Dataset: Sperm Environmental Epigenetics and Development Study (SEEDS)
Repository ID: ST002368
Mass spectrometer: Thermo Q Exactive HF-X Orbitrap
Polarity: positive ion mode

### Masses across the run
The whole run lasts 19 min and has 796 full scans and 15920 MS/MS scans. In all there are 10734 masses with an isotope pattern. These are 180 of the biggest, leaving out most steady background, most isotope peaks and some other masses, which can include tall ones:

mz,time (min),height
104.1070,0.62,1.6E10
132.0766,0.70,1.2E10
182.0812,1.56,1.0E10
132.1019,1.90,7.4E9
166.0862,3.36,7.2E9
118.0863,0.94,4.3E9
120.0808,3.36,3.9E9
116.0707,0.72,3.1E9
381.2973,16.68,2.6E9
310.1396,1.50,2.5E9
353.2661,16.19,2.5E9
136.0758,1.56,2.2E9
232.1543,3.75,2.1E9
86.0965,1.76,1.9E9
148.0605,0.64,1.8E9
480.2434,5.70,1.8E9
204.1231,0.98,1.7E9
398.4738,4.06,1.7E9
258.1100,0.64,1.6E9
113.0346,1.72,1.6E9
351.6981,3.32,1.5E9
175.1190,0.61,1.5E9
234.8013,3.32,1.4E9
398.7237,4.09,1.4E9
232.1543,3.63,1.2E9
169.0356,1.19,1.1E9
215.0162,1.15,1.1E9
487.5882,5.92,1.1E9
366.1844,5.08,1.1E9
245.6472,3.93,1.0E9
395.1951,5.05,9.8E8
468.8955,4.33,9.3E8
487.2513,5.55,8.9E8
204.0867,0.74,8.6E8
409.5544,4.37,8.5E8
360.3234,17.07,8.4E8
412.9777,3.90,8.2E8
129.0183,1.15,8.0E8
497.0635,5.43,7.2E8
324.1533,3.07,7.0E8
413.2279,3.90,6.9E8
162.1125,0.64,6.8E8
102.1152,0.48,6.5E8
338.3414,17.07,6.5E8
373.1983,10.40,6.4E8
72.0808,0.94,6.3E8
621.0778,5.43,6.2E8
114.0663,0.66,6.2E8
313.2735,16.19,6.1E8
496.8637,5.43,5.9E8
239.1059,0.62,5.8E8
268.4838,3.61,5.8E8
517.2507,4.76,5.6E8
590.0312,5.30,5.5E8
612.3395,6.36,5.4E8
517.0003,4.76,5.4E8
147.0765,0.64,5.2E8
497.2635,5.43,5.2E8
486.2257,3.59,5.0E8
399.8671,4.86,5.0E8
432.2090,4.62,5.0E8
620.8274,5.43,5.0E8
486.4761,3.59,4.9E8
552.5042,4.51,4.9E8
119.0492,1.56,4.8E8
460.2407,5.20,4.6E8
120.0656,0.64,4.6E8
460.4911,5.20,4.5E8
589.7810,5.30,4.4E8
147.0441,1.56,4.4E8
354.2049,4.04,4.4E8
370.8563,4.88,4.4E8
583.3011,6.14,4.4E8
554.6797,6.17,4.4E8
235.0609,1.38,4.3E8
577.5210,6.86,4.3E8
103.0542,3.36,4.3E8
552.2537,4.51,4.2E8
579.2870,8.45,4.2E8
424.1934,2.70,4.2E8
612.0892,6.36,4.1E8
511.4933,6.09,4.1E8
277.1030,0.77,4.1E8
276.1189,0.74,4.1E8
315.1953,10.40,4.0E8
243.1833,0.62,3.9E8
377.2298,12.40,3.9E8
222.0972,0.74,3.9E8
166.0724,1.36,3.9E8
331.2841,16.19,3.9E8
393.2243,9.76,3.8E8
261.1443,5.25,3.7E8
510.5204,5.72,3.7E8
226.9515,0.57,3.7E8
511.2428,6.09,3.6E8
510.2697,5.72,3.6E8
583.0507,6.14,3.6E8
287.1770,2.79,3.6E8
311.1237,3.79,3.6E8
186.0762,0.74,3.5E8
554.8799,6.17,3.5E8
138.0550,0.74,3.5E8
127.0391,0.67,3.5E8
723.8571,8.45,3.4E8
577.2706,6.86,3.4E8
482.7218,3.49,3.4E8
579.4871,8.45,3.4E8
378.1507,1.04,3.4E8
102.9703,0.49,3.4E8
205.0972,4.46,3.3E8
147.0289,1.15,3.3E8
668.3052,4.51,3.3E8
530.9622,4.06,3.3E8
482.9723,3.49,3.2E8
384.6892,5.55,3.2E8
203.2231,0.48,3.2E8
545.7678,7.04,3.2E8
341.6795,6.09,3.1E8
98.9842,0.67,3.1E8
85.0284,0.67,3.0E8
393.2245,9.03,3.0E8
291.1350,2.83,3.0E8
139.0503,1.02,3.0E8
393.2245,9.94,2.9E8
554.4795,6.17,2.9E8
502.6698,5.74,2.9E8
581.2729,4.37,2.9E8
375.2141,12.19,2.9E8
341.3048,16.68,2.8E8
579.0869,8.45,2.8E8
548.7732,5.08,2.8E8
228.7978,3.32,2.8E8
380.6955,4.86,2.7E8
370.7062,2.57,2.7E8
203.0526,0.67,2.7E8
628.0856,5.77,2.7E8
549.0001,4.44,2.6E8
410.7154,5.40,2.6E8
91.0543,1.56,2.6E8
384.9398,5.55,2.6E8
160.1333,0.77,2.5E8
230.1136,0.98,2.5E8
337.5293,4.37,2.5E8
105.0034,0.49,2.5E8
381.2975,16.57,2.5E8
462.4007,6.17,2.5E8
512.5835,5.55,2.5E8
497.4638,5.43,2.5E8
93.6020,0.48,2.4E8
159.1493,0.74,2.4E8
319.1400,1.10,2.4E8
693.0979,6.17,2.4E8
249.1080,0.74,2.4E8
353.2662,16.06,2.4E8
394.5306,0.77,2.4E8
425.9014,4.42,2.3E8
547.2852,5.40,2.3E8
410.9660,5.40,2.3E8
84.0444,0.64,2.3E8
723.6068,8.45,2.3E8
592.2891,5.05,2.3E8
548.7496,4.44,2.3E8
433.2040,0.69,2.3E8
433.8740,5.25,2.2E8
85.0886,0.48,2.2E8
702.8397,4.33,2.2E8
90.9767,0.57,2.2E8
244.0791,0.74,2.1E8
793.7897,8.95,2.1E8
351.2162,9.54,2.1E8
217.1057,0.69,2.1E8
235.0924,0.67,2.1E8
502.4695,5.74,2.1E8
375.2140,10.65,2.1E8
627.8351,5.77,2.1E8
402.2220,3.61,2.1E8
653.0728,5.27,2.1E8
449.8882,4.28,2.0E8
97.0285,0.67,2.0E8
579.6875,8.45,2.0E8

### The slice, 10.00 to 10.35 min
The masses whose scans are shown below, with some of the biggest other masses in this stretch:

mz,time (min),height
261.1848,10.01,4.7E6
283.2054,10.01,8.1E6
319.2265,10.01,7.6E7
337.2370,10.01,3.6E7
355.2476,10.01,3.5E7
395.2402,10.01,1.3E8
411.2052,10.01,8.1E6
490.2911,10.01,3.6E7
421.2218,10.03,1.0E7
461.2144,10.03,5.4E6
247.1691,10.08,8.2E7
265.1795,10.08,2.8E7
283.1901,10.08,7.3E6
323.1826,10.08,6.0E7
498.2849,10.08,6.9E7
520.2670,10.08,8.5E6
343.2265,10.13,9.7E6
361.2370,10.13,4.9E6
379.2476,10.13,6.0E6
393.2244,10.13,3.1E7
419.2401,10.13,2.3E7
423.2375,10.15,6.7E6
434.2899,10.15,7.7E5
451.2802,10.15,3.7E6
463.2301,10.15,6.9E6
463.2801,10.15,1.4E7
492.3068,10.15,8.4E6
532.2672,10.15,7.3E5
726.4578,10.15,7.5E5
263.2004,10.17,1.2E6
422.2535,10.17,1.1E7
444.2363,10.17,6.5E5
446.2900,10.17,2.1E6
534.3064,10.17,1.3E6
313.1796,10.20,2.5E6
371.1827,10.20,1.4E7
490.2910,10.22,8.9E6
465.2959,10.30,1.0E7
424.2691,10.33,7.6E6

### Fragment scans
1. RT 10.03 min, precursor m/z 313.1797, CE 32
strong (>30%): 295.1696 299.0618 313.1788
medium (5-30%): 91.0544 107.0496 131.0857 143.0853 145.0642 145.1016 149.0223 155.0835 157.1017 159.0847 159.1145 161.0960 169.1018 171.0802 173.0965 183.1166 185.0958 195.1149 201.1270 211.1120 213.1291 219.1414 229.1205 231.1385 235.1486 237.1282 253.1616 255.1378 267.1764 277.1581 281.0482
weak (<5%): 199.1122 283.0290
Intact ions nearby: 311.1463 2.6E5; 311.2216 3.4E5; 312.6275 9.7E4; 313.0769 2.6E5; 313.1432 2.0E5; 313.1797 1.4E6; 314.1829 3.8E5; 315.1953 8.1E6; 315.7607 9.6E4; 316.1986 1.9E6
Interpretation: Losses from the precursor: H2O to 295.1696, 2 H2O to 277.1581. Small ions: 169.1018 C13H13+, 157.1017 C12H13+, 145.1016 C11H13+, 143.0853 C11H11+, 131.0857 C10H11+, 107.0496 C7H7O+, 91.0544 C7H7+.

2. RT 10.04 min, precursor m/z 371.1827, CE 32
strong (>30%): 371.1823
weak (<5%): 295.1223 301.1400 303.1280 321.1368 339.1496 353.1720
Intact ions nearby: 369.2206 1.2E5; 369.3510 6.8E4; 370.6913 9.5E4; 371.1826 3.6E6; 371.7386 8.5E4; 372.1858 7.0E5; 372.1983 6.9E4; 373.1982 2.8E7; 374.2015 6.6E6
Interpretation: Ion C20H28NaO5+, likely [M+Na]+ of C20H28O5; structure open.

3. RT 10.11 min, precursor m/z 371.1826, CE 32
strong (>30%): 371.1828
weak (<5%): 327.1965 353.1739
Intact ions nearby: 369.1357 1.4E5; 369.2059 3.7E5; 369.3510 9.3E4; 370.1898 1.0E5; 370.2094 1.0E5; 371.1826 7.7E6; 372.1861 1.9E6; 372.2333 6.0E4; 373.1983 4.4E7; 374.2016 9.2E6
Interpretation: Ion C20H28NaO5+, likely [M+Na]+ of C20H28O5; structure open.
Peaks:
  371.1828 = C20H28NaO5+ (precursor)
  353.1739 = C20H26NaO4+ (H2O lost)

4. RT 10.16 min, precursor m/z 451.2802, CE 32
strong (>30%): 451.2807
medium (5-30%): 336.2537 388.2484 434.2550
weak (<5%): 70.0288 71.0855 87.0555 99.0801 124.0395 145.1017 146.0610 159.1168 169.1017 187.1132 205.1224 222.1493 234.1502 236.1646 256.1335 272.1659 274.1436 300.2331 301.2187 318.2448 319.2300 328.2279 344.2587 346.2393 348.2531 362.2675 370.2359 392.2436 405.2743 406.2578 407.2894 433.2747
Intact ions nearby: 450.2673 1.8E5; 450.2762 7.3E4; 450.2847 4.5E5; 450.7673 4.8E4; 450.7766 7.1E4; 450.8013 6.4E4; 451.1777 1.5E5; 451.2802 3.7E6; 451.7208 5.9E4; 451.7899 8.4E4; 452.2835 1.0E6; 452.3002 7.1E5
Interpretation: Ion C24H39N2O6+, likely [M+H]+ of C24H38N2O6; structure open.
Ranked candidates for C24H38N2O6 [M+H]+:
  CCCCCC(=O)C=CC1CCC(=O)C1CCCCCCC(=O)NC(CC(N)=O)C(=O)O (in silico): 0.14
  none of these: 0.86
Peaks:
  451.2807 = C24H39N2O6+ (precursor)
  434.2550 = C24H36NO6+ (NH3 lost)
  407.2894 = C23H39N2O4+ (CO2 lost)
  406.2578 = C23H36NO5+ (CH3NO lost)
  405.2743 = C23H37N2O4+ (CH2O2 lost)
  392.2436 = C22H34NO5+ (C2H5NO lost)
  388.2484 = C23H34NO4+ (CH5NO2 lost)
  370.2359 = C20H34O6+•
  348.2531 = C21H34NO3+ (C3H5NO3 lost)
  346.2393 = C21H32NO3+ (C3H7NO3 lost)
  344.2587 = C22H34NO2+ (C2H5NO4 lost)
  336.2537 = C20H34NO3+ (C4H5NO3 lost)
  328.2279 = C21H30NO2+ (C3H9NO4 lost)
  319.2300 = C23H29N+•
  300.2331 = C20H30NO+ (C4H9NO5 lost)
  274.1436 = C16H20NO3+ (C8H19NO3 lost)
  236.1646 = C14H22NO2+
  222.1493 = C13H20NO2+
  205.1224 = C13H17O2+
  169.1017 = C13H13+
  159.1168 = C12H15+
  146.0610 = C9H8NO+
  145.1017 = C11H13+
  124.0395 = C6H6NO2+
  99.0801 = C6H11O+
  87.0555 = C3H7N2O+
  71.0855 = C5H11+
  70.0288 = C3H4NO+

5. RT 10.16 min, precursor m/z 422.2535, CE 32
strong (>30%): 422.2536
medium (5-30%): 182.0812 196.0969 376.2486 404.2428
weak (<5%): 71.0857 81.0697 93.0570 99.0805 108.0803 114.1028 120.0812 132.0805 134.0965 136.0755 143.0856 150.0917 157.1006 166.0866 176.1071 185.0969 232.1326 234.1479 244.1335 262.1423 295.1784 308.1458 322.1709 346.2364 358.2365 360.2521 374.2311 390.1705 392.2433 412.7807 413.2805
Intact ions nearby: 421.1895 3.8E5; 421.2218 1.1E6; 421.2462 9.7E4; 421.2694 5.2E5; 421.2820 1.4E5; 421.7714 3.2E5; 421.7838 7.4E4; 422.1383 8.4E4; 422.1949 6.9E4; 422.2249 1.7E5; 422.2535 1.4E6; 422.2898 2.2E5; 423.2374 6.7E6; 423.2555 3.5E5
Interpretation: The ion is C23H36NO6+.
Peaks:
  422.2536 = C23H36NO6+ (precursor)
  404.2428 = C23H34NO5+ (H2O lost)
  392.2433 = C22H34NO5+ (CH2O lost)
  376.2486 = C22H34NO4+ (CH2O2 lost)
  244.1335 = C15H18NO2+ (C8H18O4 lost)
  232.1326 = C14H18NO2+ (C9H18O4 lost)
  196.0969 = C10H14NO3+
  185.0969 = C13H13O+
  182.0812 = C9H12NO3+
  176.1071 = C11H14NO+
  166.0866 = C9H12NO2+
  157.1006 = C12H13+
  150.0917 = C9H12NO+
  143.0856 = C11H11+
  136.0755 = C8H10NO+
  134.0965 = C9H12N+
  132.0805 = C9H10N+
  120.0812 = C8H10N+
  108.0803 = C7H10N+
  99.0805 = C6H11O+
  81.0697 = C6H9+
  71.0857 = C5H11+

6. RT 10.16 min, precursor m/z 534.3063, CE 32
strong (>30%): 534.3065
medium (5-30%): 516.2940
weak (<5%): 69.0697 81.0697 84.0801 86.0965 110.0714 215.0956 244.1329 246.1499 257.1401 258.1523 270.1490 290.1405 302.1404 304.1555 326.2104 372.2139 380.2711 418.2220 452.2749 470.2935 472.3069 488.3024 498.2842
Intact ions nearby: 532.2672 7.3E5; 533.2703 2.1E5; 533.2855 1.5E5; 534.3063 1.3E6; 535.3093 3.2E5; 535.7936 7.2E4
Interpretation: The ion is C29H44NO8+.
Peaks:
  534.3065 = C29H44NO8+ (precursor)
  498.2842 = C29H40NO6+ (2 H2O lost)
  488.3024 = C28H42NO6+ (CH2O2 lost)
  472.3069 = C28H42NO5+ (CH2O3 lost)
  418.2220 = C23H32NO6+ (C6H12O2 lost)
  380.2711 = C26H36O2+•
  372.2139 = C19H32O7+•
  304.1555 = C17H22NO4+
  270.1490 = C17H20NO2+
  246.1499 = C15H20NO2+
  244.1329 = C15H18NO2+
  86.0965 = C5H12N+
  84.0801 = C5H10N+
  81.0697 = C6H9+
  69.0697 = C5H9+

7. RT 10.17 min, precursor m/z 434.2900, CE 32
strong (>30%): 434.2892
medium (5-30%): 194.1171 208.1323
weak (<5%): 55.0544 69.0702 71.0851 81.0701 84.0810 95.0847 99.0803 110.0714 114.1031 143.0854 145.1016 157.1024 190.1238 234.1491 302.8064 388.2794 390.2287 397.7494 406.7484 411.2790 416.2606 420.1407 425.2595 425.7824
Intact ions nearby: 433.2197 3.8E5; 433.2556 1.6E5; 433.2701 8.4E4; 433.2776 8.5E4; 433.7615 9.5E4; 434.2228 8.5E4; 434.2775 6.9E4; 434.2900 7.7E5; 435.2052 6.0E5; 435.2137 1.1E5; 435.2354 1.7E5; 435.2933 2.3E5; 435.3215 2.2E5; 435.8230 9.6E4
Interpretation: Best ion formula, uncertain: C25H40NO5+.
Ranked candidates:
  manoalide, CC(=CCCC1=CCC(C2=CC(=O)OC2O)OC1O)CCC1=C(C)CCCC1(C)C as [M+NH4]+: 0.26
  CC(C=CC1CC2(CCO1)OC2C)=CCC1OC(C)C(NC(=O)C=CC(C)O)CC1C as [M+H]+: 0.08
  C=C(C)C1(CCC(C)=CCCC2=CCC(C3=CC(=O)OC3O)OC2O)CCCC1C as [M+NH4]+: 0.04
  none of these: 0.62
Peaks:
  434.2892 = C25H40NO5+ (precursor)
  390.2287 = C22H32NO5+ (C3H8 lost)
  234.1491 = C14H20NO2+
  194.1171 = C11H16NO2+
  190.1238 = C12H16NO+
  145.1016 = C11H13+
  143.0854 = C11H11+
  99.0803 = C6H11O+
  95.0847 = C7H11+
  84.0810 = C5H10N+
  81.0701 = C6H9+
  71.0851 = C5H11+
  69.0702 = C5H9+
  55.0544 = C4H7+

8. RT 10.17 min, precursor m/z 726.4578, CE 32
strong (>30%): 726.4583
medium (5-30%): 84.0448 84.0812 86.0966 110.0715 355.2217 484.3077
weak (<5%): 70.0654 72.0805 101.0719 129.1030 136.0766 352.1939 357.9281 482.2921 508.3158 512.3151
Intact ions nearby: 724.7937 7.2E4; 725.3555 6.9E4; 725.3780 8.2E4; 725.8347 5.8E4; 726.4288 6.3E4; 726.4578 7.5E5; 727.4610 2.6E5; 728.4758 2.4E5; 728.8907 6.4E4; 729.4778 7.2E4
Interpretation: Small ions: 110.0715 C5H8N3+, 86.0966 C5H12N+, 84.0812 C5H10N+, 84.0448 C4H6NO+, 72.0805 C4H10N+, 70.0654 C4H8N+.

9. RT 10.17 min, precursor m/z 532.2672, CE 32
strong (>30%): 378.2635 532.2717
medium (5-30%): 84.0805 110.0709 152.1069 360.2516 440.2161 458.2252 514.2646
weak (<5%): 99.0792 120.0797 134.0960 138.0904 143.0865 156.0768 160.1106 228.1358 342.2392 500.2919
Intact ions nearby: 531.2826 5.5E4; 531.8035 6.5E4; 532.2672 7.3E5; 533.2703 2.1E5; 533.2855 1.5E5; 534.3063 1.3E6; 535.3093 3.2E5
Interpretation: Small ions: 152.1069 C9H14NO+, 110.0709 C5H8N3+, 84.0805 C5H10N+.

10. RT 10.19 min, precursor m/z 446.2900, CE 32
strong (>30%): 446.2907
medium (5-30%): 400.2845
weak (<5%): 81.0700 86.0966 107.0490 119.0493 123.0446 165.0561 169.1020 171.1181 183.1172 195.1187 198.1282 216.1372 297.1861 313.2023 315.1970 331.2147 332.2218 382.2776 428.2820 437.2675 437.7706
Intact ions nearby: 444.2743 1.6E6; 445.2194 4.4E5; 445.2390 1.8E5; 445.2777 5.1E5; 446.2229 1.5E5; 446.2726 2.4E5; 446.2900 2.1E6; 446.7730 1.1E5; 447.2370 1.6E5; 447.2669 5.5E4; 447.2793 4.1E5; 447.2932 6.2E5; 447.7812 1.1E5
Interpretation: The ion is C26H40NO5+.
Peaks:
  446.2907 = C26H40NO5+ (precursor)
  400.2845 = C25H38NO3+ (CH2O2 lost)
  332.2218 = C20H30NO3+ (C6H10O2 lost)
  315.1970 = C20H27O3+ (C6H13NO2 lost)
  313.2023 = C17H29O5+ (C9H11N lost)
  297.1861 = C20H25O2+ (C6H15NO3 lost)
  198.1282 = C14H16N+
  183.1172 = C14H15+
  169.1020 = C13H13+
  123.0446 = C7H7O2+
  119.0493 = C8H7O+
  107.0490 = C7H7O+
  86.0966 = C5H12N+
  81.0700 = C6H9+

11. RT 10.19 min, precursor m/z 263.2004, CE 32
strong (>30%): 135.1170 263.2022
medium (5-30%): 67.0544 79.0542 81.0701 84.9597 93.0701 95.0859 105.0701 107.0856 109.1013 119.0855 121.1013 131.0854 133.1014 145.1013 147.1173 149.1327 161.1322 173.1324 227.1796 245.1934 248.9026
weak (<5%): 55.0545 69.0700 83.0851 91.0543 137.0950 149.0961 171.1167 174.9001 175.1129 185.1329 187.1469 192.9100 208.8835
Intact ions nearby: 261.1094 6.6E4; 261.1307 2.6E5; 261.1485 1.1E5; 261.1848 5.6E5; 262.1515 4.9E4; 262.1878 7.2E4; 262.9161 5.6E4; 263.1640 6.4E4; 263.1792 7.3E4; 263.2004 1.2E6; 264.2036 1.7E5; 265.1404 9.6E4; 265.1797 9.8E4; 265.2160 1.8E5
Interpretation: The ion is C17H27O2+.
Peaks:
  263.2022 = C17H27O2+ (precursor)
  227.1796 = C17H23+ (2 H2O lost)
  185.1329 = C14H17+
  175.1129 = C12H15O+ (C5H12O lost)
  173.1324 = C13H17+ (C4H10O2 lost)
  161.1322 = C12H17+ (C5H10O2 lost)
  149.1327 = C11H17+ (C6H10O2 lost)
  149.0961 = C10H13O+ (C7H14O lost)
  147.1173 = C11H15+ (C6H12O2 lost)
  145.1013 = C11H13+ (C6H14O2 lost)
  135.1170 = C10H15+ (C7H12O2 lost)
  133.1014 = C10H13+ (C7H14O2 lost)
  131.0854 = C10H11+ (C7H16O2 lost)
  121.1013 = C9H13+ (C8H14O2 lost)
  119.0855 = C9H11+ (C8H16O2 lost)
  109.1013 = C8H13+ (C9H14O2 lost)
  107.0856 = C8H11+ (C9H16O2 lost)
  105.0701 = C8H9+ (C9H18O2 lost)
  95.0859 = C7H11+ (C10H16O2 lost)
  93.0701 = C7H9+ (C10H18O2 lost)
  91.0543 = C7H7+ (C10H20O2 lost)
  83.0851 = C6H11+ (C11H16O2 lost)
  81.0701 = C6H9+ (C11H18O2 lost)
  79.0542 = C6H7+ (C11H20O2 lost)
  69.0700 = C5H9+ (C12H18O2 lost)
  67.0544 = C5H7+ (C12H20O2 lost)
  55.0545 = C4H7+

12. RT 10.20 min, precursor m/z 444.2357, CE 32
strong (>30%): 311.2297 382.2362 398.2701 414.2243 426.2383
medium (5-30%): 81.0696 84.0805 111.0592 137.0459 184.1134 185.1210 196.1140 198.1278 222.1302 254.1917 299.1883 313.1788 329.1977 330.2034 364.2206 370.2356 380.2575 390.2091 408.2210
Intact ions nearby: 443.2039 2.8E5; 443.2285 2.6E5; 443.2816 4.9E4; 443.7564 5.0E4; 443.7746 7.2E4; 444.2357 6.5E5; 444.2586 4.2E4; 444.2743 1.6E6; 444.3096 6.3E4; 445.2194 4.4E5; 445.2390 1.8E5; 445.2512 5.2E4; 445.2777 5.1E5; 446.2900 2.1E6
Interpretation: Best ion formula, uncertain: C23H35NNaO6+. This ion alone may not settle the call. The spectrum may be mixed.

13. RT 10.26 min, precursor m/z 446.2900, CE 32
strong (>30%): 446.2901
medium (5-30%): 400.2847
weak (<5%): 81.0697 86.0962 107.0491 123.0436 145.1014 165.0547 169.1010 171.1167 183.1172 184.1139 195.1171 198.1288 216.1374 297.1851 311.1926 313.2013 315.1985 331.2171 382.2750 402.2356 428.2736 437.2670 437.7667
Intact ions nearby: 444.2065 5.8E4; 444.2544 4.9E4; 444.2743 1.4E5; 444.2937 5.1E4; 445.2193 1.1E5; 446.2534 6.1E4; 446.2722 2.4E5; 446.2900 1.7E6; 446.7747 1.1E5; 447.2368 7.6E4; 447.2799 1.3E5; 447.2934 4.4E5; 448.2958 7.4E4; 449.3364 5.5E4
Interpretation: The ion is C26H40NO5+.
Peaks:
  446.2901 = C26H40NO5+ (precursor)
  400.2847 = C25H38NO3+ (CH2O2 lost)
  382.2750 = C25H36NO2+ (CH2O2 + H2O lost)
  313.2013 = C17H29O5+ (C9H11N lost)
  297.1851 = C20H25O2+ (C6H15NO3 lost)
  198.1288 = C14H16N+
  195.1171 = C15H15+
  183.1172 = C14H15+
  171.1167 = C13H15+
  169.1010 = C13H13+
  165.0547 = C9H9O3+
  145.1014 = C11H13+
  123.0436 = C7H7O2+
  107.0491 = C7H7O+
  86.0962 = C5H12N+
  81.0697 = C6H9+

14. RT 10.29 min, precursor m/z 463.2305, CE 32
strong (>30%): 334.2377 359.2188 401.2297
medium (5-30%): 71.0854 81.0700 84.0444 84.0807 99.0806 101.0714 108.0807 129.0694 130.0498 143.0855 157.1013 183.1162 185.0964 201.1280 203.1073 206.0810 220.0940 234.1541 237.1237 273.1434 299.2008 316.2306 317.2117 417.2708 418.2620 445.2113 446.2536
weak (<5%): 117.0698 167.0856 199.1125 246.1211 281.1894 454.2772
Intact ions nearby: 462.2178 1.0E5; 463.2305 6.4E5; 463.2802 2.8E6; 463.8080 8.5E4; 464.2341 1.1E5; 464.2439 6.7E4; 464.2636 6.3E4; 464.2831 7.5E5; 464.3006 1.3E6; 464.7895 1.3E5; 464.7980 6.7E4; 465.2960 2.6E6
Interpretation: Small ions: 157.1013 C12H13+, 143.0855 C11H11+, 130.0498 C5H8NO3+, 108.0807 C7H10N+, 101.0714 C4H9N2O+, 99.0806 C6H11O+, 84.0807 C5H10N+, 84.0444 C4H6NO+, 81.0700 C6H9+, 71.0854 C5H11+. Tentative formulas, best first: C21H31N6O6+ 0.22. The spectrum may be mixed.

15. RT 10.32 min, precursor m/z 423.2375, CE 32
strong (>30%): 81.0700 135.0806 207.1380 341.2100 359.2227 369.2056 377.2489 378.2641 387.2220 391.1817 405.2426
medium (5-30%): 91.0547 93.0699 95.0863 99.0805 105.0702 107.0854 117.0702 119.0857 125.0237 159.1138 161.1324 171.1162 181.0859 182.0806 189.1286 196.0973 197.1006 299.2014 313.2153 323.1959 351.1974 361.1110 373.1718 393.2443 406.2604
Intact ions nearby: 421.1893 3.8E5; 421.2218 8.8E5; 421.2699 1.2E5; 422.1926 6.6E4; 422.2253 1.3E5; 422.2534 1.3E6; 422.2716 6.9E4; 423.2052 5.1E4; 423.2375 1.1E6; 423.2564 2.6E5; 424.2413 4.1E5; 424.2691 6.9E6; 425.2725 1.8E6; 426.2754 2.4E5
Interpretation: Best ion formula, uncertain: C23H35O7+.
Ranked candidates for C23H34O7 [M+H]+:
  Sarmentologenin, CC12CC(O)C3C(CCC4(O)CC(O)CCC34CO)C1(O)CCC2C1=CC(=O)OC1: 0.14
  none of these: 0.86
Peaks:
  369.2056 = C23H29O4+ (3 H2O lost)
  359.2227 = C22H31O4+ (CH2O2 + H2O lost)
  299.2014 = C20H27O2+ (C3H8O5 lost)
  207.1380 = C13H19O2+
  189.1286 = C13H17O+
  181.0859 = C10H13O3+
  171.1162 = C13H15+
  161.1324 = C12H17+
  135.0806 = C9H11O+
  125.0237 = C6H5O3+
  119.0857 = C9H11+
  117.0702 = C9H9+
  107.0854 = C8H11+
  105.0702 = C8H9+
  99.0805 = C6H11O+
  95.0863 = C7H11+
  93.0699 = C7H9+
  91.0547 = C7H7+
  81.0700 = C6H9+

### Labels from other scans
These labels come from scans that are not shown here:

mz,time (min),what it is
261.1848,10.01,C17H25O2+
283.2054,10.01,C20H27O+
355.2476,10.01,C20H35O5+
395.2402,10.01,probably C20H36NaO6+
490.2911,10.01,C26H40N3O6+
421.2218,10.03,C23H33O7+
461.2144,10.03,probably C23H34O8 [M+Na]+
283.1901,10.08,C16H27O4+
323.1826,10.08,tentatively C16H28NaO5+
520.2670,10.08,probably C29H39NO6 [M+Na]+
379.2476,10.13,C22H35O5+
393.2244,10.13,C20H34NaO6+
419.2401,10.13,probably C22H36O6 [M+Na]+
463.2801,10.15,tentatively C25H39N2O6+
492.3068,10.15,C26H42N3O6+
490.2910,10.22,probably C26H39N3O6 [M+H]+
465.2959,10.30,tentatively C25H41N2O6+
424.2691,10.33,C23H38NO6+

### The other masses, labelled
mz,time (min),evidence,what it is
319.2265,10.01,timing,probably [M+H-2H2O]+ of the molecule that gives 355.2476 (C20H34O5)
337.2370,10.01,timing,probably [M+H-H2O]+ of the molecule that gives 355.2476 (C20H34O5)
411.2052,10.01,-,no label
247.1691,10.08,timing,probably [M+H-2H2O]+ of the molecule that gives 283.1901 (C16H26O4)
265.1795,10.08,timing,probably [M+H-H2O]+ of the molecule that gives 283.1901 (C16H26O4)
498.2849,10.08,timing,probably [M+H]+ of the molecule that gives 520.2670 (C29H39NO6)
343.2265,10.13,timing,probably [M+H-2H2O]+ of the molecule that gives 379.2476 (C22H34O5)
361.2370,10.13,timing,probably [M+H-H2O]+ of the molecule that gives 379.2476 (C22H34O5)
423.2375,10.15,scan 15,tentatively C23H35O7+
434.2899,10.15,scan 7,tentatively C25H40NO5+
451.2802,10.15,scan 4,probably C24H38N2O6 [M+H]+
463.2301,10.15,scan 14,no label
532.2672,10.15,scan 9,no label
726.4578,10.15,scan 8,no label
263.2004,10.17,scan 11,C17H27O2+
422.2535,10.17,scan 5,C23H36NO6+
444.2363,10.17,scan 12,tentatively C23H35NNaO6+ (the spectrum may be mixed)
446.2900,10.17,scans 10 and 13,C26H40NO5+
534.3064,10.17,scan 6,C29H44NO8+
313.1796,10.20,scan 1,no label
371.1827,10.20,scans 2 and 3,probably C20H28O5 [M+Na]+

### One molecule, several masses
- At 10.01 min, 3 masses probably come from one molecule, C20H34O5: 355.2476 [M+H]+, 337.2370 [M+H-H2O]+ and 319.2265 [M+H-2H2O]+.
- At 10.08 min, 2 masses probably come from one molecule, C29H39NO6: 520.2670 [M+Na]+ and 498.2849 [M+H]+.
- At 10.08 min, 3 masses probably come from one molecule, C16H26O4: 283.1901 [M+H]+, 265.1795 [M+H-H2O]+ and 247.1691 [M+H-2H2O]+.
- At 10.13 min, 3 masses probably come from one molecule, C22H34O5: 379.2476 [M+H]+, 361.2370 [M+H-H2O]+ and 343.2265 [M+H-2H2O]+.